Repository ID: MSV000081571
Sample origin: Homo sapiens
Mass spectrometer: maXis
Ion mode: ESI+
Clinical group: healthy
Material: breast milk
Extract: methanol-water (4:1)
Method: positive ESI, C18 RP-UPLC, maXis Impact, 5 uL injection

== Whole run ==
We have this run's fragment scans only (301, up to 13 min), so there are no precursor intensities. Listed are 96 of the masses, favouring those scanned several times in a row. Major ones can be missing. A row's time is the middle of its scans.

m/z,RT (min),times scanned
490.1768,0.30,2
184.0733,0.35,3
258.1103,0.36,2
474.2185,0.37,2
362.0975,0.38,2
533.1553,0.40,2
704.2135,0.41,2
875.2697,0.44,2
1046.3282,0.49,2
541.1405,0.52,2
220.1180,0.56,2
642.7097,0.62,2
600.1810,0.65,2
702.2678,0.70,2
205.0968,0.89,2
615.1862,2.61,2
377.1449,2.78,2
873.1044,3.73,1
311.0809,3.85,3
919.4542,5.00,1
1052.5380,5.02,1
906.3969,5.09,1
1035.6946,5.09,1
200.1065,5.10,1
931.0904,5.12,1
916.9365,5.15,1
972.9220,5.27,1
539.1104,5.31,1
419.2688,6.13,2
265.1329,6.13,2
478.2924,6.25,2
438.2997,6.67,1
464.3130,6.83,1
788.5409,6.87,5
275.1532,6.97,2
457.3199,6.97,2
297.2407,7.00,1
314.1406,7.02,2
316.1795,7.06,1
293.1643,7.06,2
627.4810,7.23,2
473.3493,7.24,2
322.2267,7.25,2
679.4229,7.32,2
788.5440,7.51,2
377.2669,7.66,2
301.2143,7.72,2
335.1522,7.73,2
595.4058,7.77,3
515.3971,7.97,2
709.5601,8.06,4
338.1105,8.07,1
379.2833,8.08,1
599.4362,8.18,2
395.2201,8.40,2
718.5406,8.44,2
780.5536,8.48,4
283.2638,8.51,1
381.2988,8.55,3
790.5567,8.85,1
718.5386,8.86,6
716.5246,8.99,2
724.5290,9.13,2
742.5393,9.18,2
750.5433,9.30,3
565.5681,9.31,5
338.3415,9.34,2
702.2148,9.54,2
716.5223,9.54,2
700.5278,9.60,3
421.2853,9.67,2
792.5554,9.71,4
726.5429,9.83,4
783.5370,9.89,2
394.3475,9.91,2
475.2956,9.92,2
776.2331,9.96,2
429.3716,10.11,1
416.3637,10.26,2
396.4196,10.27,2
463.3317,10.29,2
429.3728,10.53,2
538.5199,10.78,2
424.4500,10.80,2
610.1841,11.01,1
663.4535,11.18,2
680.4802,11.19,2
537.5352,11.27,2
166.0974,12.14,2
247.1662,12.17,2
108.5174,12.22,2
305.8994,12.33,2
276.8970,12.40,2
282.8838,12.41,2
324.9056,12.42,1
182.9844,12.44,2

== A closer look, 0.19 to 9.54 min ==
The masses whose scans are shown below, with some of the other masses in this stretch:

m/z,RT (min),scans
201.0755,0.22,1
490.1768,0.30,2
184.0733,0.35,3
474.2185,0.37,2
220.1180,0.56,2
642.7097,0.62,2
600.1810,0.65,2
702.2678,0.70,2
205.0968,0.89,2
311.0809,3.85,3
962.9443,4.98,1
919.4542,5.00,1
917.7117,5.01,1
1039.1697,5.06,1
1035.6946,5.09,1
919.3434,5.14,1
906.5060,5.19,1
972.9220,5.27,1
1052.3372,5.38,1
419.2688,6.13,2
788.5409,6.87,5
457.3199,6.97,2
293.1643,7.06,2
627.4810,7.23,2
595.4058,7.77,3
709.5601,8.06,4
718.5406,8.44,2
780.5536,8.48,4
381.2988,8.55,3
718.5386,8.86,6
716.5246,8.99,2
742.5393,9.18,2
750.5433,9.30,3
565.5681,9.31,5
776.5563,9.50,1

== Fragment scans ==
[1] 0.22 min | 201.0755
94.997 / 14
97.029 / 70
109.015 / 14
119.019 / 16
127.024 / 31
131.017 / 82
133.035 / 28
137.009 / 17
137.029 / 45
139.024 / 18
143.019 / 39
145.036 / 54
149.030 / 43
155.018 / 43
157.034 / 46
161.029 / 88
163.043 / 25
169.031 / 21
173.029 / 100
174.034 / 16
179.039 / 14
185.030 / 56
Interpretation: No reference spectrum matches. Formula: undetermined. Small ions: 97.029 C5H5O2+.

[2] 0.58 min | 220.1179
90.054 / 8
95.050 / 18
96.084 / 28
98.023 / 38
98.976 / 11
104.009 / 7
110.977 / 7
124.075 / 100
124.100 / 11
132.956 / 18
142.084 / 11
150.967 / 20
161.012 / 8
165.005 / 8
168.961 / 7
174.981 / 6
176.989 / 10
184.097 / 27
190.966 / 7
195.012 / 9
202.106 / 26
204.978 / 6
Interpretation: [M+H]+ of C9H17NO5; best candidate, uncertain: pantothenic acid, CC(C)(CO)C(O)C(=O)NCCC(=O)O. (p = 0.58).
Structure candidates for C9H17NO5 [M+H]+, most likely first: pantothenic acid, CC(C)(CO)C(O)C(=O)NCCC(=O)O: 0.58; 3-[(2,4-dihydroxy-4-methylpentanoyl)amino]propanoic acid, CC(C)(O)CC(O)C(=O)NCCC(=O)O: 0.03; something else: 0.39
Fragment ions: 202.106 C9H16NO4+ (H2O lost); 184.097 C9H14NO3+ (2 H2O lost); 124.075 C7H10NO+; 98.023 C4H4NO2+; 95.050 C6H7O+; 90.054 C3H8NO2+

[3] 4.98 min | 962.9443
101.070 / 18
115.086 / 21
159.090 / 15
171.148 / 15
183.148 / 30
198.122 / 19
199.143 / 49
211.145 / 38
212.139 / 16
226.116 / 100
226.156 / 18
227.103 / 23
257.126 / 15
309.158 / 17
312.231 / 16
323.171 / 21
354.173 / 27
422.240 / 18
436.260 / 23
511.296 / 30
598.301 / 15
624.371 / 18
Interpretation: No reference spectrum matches. Formula: undetermined. Small ions: 115.086 C5H11N2O+, 101.070 C4H9N2O+.

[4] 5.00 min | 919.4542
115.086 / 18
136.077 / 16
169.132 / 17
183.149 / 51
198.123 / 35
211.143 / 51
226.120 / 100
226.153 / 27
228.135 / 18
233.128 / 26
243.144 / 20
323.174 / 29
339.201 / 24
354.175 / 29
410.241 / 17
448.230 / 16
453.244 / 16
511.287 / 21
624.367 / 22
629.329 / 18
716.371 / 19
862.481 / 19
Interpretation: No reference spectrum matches. Formula: undetermined. Small ions: 115.086 C5H11N2O+.

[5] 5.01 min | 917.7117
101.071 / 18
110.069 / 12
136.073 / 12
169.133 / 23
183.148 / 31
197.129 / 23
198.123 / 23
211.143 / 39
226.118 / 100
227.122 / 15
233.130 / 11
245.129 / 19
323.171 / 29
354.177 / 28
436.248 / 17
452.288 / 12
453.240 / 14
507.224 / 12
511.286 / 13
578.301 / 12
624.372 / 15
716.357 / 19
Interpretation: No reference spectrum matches. Formula: undetermined. Small ions: 101.071 C4H9N2O+.

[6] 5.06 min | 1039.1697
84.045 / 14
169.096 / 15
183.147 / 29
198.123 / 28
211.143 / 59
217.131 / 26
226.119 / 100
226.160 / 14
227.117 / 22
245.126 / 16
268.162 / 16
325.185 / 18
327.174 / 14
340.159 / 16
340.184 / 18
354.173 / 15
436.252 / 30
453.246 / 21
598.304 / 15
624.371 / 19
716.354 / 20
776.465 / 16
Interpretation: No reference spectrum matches. Formula: undetermined. Small ions: 84.045 C4H6NO+.

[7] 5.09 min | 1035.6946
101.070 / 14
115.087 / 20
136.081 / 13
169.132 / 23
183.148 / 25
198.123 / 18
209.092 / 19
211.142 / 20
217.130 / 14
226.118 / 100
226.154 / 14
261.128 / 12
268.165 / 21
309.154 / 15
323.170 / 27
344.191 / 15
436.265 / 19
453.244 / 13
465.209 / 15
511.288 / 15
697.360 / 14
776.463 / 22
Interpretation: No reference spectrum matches. Formula: undetermined. Small ions: 115.087 C5H11N2O+.

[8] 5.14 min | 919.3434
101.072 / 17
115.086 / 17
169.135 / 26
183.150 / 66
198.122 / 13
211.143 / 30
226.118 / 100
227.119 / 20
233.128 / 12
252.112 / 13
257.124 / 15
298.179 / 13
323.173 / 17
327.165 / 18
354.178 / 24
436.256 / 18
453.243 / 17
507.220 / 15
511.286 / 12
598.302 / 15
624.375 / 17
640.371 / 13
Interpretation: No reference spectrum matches. Formula: undetermined. Small ions: 115.086 C5H11N2O+.

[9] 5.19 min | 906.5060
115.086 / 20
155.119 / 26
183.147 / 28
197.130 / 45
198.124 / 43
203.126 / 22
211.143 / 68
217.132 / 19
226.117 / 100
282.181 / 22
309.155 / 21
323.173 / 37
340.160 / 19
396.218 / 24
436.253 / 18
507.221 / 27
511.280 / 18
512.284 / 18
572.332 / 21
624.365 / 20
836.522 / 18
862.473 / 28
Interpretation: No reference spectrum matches. Formula: undetermined. Small ions: 115.086 C5H11N2O+.

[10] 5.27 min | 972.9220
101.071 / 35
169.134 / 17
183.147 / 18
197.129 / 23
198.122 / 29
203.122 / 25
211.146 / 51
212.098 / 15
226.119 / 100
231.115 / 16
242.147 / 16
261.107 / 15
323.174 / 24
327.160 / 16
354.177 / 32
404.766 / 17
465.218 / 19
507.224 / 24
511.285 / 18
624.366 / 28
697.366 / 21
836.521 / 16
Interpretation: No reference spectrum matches. Formula: undetermined. Small ions: 169.134 C9H17N2O+, 101.071 C4H9N2O+.

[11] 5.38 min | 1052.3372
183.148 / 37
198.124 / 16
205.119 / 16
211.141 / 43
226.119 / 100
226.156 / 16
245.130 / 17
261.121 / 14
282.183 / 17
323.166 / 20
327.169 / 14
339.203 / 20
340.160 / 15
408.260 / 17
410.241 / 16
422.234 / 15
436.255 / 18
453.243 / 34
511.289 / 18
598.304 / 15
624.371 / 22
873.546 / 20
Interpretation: Ion formula probably C41H65N7O17P3S+. (p = 0.62).
Structure candidates for C41H64N7O17P3S [M+H]+, most likely first: eicosapentaenoyl-CoA, CCC=CCC=CCC=CCC=CCC=CCCCC(=O)SCCNC(=O)CCNC(=O)C(O)C(C)(C)COP(=O)(O)OP(=O)(O)OCC1OC(n2cnc3c(N)ncnc32)C(O)C1OP(=O)(O)O: 0.48; CCCC=CCC=CCC=CCC=CCC=CCCC(=O)SCCNC(=O)CCNC(=O)C(O)C(C)(C)COP(=O)(O)OP(=O)(O)OCC1OC(n2cnc3c(N)ncnc32)C(O)C1OP(=O)(O)O: 0.03; something else: 0.49
Fragment ions: 226.156 C9H25NO3P+; 226.119 C10H16N3O3+; 198.124 C9H16N3O2+

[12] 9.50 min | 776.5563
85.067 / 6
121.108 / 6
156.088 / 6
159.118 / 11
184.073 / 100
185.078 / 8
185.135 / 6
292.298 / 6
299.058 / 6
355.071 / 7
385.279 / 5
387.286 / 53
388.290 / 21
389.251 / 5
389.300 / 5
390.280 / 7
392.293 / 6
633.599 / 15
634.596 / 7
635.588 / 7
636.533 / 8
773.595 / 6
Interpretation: Ion formula probably C45H79NO7P+. (p = 0.80). Likely class: Glycerophospholipids.
Fragment ions: 390.280 C27H36NO+; 184.073 C5H15NO4P+

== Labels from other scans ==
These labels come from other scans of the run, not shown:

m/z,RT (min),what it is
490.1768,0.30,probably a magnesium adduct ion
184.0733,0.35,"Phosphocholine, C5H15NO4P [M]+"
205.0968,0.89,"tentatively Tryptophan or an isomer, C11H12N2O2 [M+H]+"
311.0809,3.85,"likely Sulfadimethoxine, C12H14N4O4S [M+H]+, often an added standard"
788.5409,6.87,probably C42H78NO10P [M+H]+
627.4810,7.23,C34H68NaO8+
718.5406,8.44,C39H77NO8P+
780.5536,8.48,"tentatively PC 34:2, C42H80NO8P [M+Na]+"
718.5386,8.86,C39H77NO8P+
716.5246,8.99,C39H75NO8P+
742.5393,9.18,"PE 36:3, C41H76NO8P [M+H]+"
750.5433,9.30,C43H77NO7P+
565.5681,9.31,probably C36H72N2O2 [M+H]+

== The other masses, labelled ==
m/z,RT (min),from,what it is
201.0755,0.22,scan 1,unknown
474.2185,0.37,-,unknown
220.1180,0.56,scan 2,"tentatively pantothenic acid, C9H17NO5 [M+H]+"
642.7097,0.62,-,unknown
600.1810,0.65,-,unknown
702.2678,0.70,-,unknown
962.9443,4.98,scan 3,unknown
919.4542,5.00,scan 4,unknown
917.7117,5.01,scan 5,unknown
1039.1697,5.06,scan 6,unknown
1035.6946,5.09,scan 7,unknown
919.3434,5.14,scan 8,unknown
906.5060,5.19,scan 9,unknown
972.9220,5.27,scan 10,unknown
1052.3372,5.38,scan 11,tentatively C41H65N7O17P3S+
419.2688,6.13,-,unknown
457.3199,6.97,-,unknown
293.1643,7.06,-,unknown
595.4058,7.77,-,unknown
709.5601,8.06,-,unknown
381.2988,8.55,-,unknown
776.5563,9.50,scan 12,tentatively C45H79NO7P+